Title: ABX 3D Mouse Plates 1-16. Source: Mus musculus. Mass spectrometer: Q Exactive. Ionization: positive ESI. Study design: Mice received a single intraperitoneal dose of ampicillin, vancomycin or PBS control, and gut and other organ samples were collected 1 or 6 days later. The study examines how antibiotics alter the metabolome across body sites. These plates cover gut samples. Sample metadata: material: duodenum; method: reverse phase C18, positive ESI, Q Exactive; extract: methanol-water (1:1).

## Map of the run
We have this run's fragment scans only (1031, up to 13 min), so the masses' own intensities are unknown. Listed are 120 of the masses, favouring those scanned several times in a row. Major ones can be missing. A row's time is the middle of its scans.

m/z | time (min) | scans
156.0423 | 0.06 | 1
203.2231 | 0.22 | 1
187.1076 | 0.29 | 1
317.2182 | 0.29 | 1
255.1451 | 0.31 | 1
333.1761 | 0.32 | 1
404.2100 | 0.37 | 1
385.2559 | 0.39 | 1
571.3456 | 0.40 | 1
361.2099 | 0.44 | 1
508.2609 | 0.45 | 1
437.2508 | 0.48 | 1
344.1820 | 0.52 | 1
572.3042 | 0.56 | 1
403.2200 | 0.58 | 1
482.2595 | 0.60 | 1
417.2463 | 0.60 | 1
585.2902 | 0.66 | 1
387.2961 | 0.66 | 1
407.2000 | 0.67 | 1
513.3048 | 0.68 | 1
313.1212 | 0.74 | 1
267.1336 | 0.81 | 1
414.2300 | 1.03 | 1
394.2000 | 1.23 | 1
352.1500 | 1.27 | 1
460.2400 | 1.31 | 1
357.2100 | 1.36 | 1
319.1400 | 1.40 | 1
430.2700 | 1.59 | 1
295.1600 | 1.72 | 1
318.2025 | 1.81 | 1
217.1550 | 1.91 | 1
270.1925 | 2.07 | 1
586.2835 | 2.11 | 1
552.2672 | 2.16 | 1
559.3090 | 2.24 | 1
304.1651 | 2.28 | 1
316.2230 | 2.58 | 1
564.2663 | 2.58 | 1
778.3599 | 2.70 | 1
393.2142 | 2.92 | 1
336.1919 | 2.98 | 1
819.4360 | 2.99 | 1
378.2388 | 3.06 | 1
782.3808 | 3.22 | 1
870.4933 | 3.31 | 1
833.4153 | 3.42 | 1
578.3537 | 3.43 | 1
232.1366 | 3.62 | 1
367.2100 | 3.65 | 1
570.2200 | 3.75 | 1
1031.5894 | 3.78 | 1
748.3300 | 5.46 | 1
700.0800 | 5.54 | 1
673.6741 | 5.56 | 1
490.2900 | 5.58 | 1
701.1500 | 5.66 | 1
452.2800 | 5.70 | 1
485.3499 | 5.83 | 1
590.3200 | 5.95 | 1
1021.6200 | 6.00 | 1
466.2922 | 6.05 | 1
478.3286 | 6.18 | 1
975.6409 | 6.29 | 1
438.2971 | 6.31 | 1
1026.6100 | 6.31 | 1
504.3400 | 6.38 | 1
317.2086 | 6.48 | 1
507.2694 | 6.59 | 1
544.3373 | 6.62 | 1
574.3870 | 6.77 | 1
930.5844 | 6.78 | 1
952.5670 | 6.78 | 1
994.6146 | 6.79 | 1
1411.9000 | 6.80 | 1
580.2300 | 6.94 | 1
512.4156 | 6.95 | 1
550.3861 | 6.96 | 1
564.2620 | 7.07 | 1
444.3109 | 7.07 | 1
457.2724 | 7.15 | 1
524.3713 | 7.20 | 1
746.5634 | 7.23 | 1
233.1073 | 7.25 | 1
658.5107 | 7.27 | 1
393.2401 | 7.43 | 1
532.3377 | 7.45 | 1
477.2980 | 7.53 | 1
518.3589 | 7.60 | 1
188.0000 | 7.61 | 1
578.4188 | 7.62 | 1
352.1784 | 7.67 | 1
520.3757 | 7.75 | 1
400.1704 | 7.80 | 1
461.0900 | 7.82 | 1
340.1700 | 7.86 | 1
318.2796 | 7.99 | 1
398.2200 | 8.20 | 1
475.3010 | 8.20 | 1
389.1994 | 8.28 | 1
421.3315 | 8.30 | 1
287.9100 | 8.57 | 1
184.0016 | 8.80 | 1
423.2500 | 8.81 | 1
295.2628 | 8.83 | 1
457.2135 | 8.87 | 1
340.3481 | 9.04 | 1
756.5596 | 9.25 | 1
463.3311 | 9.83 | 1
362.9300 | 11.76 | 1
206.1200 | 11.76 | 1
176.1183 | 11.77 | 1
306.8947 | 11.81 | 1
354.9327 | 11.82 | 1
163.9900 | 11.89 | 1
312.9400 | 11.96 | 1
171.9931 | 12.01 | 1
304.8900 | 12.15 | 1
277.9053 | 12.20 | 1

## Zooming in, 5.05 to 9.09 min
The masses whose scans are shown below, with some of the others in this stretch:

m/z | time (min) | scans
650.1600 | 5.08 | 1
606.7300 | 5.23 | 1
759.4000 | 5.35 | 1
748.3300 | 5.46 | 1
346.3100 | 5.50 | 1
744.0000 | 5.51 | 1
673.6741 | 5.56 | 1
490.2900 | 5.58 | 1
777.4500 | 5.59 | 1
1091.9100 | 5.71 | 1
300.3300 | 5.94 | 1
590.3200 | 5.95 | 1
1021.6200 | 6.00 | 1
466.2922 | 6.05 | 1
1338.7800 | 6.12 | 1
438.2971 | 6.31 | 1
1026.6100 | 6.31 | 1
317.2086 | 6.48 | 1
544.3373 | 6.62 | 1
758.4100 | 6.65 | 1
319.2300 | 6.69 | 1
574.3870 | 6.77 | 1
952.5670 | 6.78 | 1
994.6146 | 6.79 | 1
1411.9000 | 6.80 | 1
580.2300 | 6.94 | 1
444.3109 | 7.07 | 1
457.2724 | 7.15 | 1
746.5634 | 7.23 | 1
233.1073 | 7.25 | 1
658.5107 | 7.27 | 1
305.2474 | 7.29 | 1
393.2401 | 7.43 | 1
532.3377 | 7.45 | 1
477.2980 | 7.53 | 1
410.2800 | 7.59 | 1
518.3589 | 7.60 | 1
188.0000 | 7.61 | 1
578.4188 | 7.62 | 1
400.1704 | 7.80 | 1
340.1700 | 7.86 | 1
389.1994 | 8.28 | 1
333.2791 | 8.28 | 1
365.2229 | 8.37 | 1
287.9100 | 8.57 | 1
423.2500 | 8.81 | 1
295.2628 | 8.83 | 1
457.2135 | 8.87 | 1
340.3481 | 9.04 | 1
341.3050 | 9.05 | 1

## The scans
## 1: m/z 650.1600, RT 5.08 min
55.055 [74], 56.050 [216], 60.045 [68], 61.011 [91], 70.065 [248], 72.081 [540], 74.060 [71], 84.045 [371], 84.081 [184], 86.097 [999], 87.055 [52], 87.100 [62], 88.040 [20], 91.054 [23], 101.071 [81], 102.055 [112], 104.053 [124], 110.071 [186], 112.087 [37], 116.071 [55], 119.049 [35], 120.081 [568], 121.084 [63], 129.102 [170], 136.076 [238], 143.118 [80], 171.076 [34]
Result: Low-mass fragments fit 136.076 C8H10NO+, 129.102 C6H13N2O+, 120.081 C8H10N+, 116.071 C5H10NO2+, 110.071 C5H8N3+, 102.055 C4H8NO2+, 101.071 C4H9N2O+, 87.055 C3H7N2O+, 86.097 C5H12N+, 84.081 C5H10N+, 84.045 C4H6NO+, 74.060 C3H8NO+, 72.081 C4H10N+, 70.065 C4H8N+, 60.045 C2H6NO+, 56.050 C3H6N+, 55.055 C4H7+. Possible markers: 136.076 (tyrosine immonium), 120.081 (phenylalanine immonium), 110.071 (histidine immonium).

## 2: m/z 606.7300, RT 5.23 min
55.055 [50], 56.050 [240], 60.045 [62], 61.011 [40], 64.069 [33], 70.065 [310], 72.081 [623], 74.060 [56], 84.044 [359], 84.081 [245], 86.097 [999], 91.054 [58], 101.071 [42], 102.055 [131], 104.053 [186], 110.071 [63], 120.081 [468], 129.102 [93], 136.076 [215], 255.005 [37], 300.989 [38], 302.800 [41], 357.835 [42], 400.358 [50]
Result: Low-mass fragments fit 136.076 C8H10NO+, 129.102 C6H13N2O+, 120.081 C8H10N+, 110.071 C5H8N3+, 102.055 C4H8NO2+, 91.054 C7H7+, 86.097 C5H12N+, 84.081 C5H10N+, 84.044 C4H6NO+, 74.060 C3H8NO+, 72.081 C4H10N+, 70.065 C4H8N+, 60.045 C2H6NO+, 56.050 C3H6N+. Possible markers: 136.076 (tyrosine immonium), 120.081 (phenylalanine immonium), 86.097 (leucine or isoleucine immonium).

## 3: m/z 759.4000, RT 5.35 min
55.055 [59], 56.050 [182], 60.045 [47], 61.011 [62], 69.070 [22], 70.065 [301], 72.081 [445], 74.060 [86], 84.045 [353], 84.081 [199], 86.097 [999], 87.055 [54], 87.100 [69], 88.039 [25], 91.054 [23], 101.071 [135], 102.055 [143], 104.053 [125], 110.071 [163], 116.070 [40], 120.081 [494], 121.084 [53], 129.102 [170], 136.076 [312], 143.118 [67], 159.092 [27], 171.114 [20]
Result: Low-mass fragments fit 143.118 C7H15N2O+, 136.076 C8H10NO+, 129.102 C6H13N2O+, 120.081 C8H10N+, 110.071 C5H8N3+, 102.055 C4H8NO2+, 101.071 C4H9N2O+, 87.055 C3H7N2O+, 86.097 C5H12N+, 84.081 C5H10N+, 84.045 C4H6NO+, 74.060 C3H8NO+, 72.081 C4H10N+, 70.065 C4H8N+, 56.050 C3H6N+, 55.055 C4H7+. Possible markers: 136.076 (tyrosine immonium), 120.081 (phenylalanine immonium), 110.071 (histidine immonium).

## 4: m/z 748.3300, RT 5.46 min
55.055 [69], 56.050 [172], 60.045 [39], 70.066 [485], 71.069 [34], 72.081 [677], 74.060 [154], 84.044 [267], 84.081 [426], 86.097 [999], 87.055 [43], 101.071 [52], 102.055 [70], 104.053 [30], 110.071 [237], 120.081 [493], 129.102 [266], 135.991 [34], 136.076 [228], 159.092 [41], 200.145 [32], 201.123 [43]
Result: Low-mass fragments fit 136.076 C8H10NO+, 129.102 C6H13N2O+, 120.081 C8H10N+, 110.071 C5H8N3+, 102.055 C4H8NO2+, 101.071 C4H9N2O+, 86.097 C5H12N+, 84.081 C5H10N+, 84.044 C4H6NO+, 74.060 C3H8NO+, 72.081 C4H10N+, 70.066 C4H8N+, 56.050 C3H6N+, 55.055 C4H7+. Possible markers: 136.076 (tyrosine immonium), 120.081 (phenylalanine immonium), 110.071 (histidine immonium).

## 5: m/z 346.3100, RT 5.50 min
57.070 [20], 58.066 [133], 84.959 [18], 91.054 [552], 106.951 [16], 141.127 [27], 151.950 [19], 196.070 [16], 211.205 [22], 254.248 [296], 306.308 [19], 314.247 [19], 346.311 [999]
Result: Tentatively CC(=O)CCCCCCCCCCCC[N+](C)(C)Cc1ccccc1 or a related isomer (C23H40NO, [M]+). Confidence 0.62.
Annotated peaks:
  346.311 = C23H40NO+ (precursor)
  254.248 = C16H32NO+ loss of C7H8
  141.127 = C9H17O+
  91.054 = C7H7+
  58.066 = C3H8N+

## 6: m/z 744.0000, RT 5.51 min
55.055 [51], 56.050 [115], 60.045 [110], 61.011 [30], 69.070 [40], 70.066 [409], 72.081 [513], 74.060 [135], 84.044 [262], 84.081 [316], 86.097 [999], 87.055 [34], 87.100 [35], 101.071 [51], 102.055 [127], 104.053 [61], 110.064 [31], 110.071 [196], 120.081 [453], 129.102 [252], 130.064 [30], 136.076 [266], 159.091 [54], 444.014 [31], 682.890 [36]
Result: Low-mass fragments fit 159.091 C10H11N2+, 136.076 C8H10NO+, 129.102 C6H13N2O+, 120.081 C8H10N+, 110.071 C5H8N3+, 102.055 C4H8NO2+, 101.071 C4H9N2O+, 86.097 C5H12N+, 84.081 C5H10N+, 84.044 C4H6NO+, 74.060 C3H8NO+, 72.081 C4H10N+, 70.066 C4H8N+, 60.045 C2H6NO+, 56.050 C3H6N+, 55.055 C4H7+. Possible markers: 136.076 (tyrosine immonium), 120.081 (phenylalanine immonium), 110.071 (histidine immonium).

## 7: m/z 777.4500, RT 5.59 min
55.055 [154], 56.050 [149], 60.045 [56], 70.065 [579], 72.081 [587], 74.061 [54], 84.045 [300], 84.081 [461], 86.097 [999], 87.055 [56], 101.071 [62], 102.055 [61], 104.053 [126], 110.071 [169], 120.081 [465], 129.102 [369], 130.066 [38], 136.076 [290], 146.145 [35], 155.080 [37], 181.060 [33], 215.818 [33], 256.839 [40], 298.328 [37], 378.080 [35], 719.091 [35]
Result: Low-mass fragments fit 136.076 C8H10NO+, 129.102 C6H13N2O+, 120.081 C8H10N+, 110.071 C5H8N3+, 102.055 C4H8NO2+, 101.071 C4H9N2O+, 87.055 C3H7N2O+, 86.097 C5H12N+, 84.081 C5H10N+, 84.045 C4H6NO+, 74.061 C3H8NO+, 72.081 C4H10N+, 70.065 C4H8N+, 60.045 C2H6NO+, 56.050 C3H6N+, 55.055 C4H7+. Possible markers: 136.076 (tyrosine immonium), 120.081 (phenylalanine immonium), 110.071 (histidine immonium).

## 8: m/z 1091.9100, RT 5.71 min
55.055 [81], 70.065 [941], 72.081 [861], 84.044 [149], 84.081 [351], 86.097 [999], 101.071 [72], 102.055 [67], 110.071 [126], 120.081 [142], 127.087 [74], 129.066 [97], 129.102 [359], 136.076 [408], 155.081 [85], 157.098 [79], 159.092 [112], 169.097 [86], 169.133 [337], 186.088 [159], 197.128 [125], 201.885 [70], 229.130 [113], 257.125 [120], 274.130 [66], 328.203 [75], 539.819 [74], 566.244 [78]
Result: Low-mass fragments fit 159.092 C10H11N2+, 157.098 C7H13N2O2+, 136.076 C8H10NO+, 129.102 C6H13N2O+, 129.066 C5H9N2O2+, 127.087 C6H11N2O+, 120.081 C8H10N+, 110.071 C5H8N3+, 102.055 C4H8NO2+, 101.071 C4H9N2O+, 86.097 C5H12N+, 84.081 C5H10N+, 84.044 C4H6NO+, 72.081 C4H10N+, 70.065 C4H8N+, 55.055 C4H7+. Possible markers: 136.076 (tyrosine immonium), 86.097 (leucine or isoleucine immonium), 84.081 (lysine or pipecolate immonium).

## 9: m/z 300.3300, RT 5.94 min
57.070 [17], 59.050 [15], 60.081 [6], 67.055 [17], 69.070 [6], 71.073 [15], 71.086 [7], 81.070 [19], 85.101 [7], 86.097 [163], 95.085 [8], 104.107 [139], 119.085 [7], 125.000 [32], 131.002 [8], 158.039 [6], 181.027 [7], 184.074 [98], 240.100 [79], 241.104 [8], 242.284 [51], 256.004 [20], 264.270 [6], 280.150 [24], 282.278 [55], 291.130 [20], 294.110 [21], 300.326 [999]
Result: Low-mass fragments fit 95.085 C7H11+, 86.097 C5H12N+, 81.070 C6H9+, 67.055 C5H7+, 59.050 C3H7O+, 57.070 C4H9+.

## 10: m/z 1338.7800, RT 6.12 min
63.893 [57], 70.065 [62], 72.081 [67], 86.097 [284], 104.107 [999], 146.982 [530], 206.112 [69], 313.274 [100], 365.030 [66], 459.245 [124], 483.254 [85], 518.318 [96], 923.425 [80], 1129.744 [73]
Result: Low-mass fragments fit 104.107 C5H14NO+, 86.097 C5H12N+, 72.081 C4H10N+, 70.065 C4H8N+. Possible markers: 104.107 (choline), 86.097 (leucine or isoleucine immonium).

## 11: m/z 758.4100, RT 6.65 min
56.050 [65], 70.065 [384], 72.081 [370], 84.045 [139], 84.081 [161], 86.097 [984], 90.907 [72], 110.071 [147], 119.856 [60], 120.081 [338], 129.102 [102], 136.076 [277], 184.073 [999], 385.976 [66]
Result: Low-mass fragments fit 136.076 C8H10NO+, 129.102 C6H13N2O+, 120.081 C8H10N+, 110.071 C5H8N3+, 86.097 C5H12N+, 84.081 C5H10N+, 84.045 C4H6NO+, 72.081 C4H10N+, 70.065 C4H8N+, 56.050 C3H6N+. Possible markers: 136.076 (tyrosine immonium), 120.081 (phenylalanine immonium), 84.081 (lysine or pipecolate immonium).

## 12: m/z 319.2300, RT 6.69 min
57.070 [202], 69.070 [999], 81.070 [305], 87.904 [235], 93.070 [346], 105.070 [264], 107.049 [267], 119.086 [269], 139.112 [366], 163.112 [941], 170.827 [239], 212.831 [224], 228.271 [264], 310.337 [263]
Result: Ranked ion formulas (unconfirmed): C17H35O3S+, score 0.84. The first would be C17H34O3S as [M+H]+. If C17H35O3S+: peaks explained: 163.112 C11H15O+, 139.112 C9H15O+, 119.086 C9H11+, 107.049 C7H7O+, 105.070 C8H9+, 93.070 C7H9+, 81.070 C6H9+, 69.070 C5H9+, 57.070 C4H9+.

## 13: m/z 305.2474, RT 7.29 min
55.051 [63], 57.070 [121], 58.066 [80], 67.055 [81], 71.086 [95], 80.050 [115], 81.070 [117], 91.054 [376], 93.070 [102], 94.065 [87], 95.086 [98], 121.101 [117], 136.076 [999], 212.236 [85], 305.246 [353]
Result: Tentative composition C20H33O2+.

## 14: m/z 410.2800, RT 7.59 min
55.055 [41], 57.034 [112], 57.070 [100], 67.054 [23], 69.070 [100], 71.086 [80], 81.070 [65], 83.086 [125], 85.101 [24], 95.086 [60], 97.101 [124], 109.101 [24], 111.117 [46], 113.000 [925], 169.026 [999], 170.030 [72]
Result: Low-mass fragments fit 97.101 C7H13+, 95.086 C7H11+, 83.086 C6H11+, 81.070 C6H9+, 71.086 C5H11+, 69.070 C5H9+, 57.070 C4H9+, 57.034 C3H5O+.

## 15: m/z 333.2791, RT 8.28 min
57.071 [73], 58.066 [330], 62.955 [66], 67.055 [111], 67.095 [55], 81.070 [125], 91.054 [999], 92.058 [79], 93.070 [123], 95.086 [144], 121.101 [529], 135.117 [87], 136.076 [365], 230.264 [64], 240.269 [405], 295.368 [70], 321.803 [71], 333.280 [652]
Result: A weak lead: FA 22:4, C22H36O2, [M+H]+. Confidence 0.50.
Annotated peaks:
  333.280 = C22H37O2+ (precursor)
  135.117 = C10H15+
  121.101 = C9H13+
  95.086 = C7H11+
  93.070 = C7H9+
  91.054 = C7H7+
  81.070 = C6H9+
  67.055 = C5H7+
  57.071 = C4H9+

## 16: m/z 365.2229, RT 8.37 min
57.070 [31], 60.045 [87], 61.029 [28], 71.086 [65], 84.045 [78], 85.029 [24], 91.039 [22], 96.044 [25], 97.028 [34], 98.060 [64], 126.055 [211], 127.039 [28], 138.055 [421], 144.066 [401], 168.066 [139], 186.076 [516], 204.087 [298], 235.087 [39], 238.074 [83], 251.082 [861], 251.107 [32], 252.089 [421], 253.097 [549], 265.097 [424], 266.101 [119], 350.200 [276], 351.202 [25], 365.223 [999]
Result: Tentatively 1-(methylamino)-4-(octylamino)anthracene-9,10-dione, CCCCCCCCNc1ccc(NC)c2c1C(=O)c1ccccc1C2=O or a related isomer (C23H28N2O2, [M+H]+). Confidence 0.50.
Possible structures for C23H28N2O2 [M+H]+ (probability):
  1-(methylamino)-4-(octylamino)anthracene-9,10-dione, CCCCCCCCNc1ccc(NC)c2c1C(=O)c1ccccc1C2=O, p=31%
  1-(2-ethylhexylamino)-4-(methylamino)anthracene-9,10-dione, CCCCC(CC)CNc1ccc(NC)c2c1C(=O)c1ccccc1C2=O, p=26%
  other, p=43%
Annotated peaks:
  365.223 = C23H29N2O2+ (precursor)
  350.200 = C22H26N2O2+•
  265.097 = C16H13N2O2+
  253.097 = C15H13N2O2+
  252.089 = C15H12N2O2+•
  251.082 = C15H11N2O2+
  235.087 = C15H11N2O+
  138.055 = C7H8NO2+
  126.055 = C6H8NO2+
  98.060 = C5H8NO+
  84.045 = C4H6NO+
  71.086 = C5H11+
  60.045 = C2H6NO+

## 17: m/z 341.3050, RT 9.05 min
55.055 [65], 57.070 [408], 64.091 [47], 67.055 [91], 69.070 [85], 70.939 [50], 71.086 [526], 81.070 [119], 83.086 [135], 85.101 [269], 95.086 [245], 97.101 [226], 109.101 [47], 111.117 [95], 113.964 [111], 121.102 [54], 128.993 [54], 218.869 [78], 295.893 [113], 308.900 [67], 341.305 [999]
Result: Likely the lipid MG 18:0 (C21H42O4, [M+H-H2O]+). Confidence 0.78.
Annotated peaks:
  341.305 = C21H41O3+ (precursor)
  121.102 = C9H13+
  111.117 = C8H15+
  109.101 = C8H13+
  97.101 = C7H13+
  95.086 = C7H11+
  85.101 = C6H13+
  83.086 = C6H11+
  81.070 = C6H9+
  71.086 = C5H11+
  69.070 = C5H9+
  67.055 = C5H7+
  57.070 = C4H9+
  55.055 = C4H7+

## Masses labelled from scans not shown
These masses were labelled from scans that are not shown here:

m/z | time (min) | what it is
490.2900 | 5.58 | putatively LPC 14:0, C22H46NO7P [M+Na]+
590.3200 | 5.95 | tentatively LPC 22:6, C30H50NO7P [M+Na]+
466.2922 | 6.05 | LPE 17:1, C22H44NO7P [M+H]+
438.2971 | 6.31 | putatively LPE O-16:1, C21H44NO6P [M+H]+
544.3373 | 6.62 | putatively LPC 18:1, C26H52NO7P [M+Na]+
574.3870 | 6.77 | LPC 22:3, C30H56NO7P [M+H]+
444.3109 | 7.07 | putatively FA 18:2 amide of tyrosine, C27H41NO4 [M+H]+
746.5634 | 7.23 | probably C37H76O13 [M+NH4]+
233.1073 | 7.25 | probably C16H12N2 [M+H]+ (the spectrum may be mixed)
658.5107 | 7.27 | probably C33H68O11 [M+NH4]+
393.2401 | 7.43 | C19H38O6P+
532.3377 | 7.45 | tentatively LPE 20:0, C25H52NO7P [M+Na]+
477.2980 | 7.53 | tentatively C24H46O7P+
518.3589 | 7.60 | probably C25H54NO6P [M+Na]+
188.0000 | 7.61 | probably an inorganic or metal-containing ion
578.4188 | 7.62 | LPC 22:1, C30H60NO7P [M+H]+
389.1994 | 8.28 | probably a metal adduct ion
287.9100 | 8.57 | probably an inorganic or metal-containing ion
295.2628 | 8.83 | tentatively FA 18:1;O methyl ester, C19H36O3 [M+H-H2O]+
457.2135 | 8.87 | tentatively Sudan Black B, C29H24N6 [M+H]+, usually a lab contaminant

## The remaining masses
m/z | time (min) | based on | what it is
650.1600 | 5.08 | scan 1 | unknown
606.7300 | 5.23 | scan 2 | unknown
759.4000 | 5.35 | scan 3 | unknown
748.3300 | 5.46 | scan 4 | unknown
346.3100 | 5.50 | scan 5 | tentatively CC(=O)CCCCCCCCCCCC[N+](C)(C)Cc1ccccc1 or an isomer, C23H40NO [M]+, usually a lab contaminant
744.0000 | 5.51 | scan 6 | unknown
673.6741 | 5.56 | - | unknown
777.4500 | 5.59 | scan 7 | unknown
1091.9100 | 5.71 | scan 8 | unknown
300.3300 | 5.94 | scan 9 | unknown
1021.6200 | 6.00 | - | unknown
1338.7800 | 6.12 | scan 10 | unknown
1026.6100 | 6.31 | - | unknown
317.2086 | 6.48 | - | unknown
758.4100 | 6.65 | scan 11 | unknown
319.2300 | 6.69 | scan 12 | unknown
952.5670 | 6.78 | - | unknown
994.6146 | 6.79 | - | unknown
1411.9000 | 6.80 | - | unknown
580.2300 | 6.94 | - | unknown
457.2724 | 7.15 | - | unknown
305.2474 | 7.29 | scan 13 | tentatively C20H33O2+
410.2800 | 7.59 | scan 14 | unknown
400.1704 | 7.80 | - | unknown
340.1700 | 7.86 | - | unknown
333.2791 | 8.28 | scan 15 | tentatively FA 22:4, C22H36O2 [M+H]+
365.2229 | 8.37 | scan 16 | tentatively 1-(methylamino)-4-(octylamino)anthracene-9,10-dione or an isomer, C23H28N2O2 [M+H]+, usually a lab contaminant
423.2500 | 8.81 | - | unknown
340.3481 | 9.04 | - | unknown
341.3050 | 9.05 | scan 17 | likely MG 18:0, C21H42O4 [M+H-H2O]+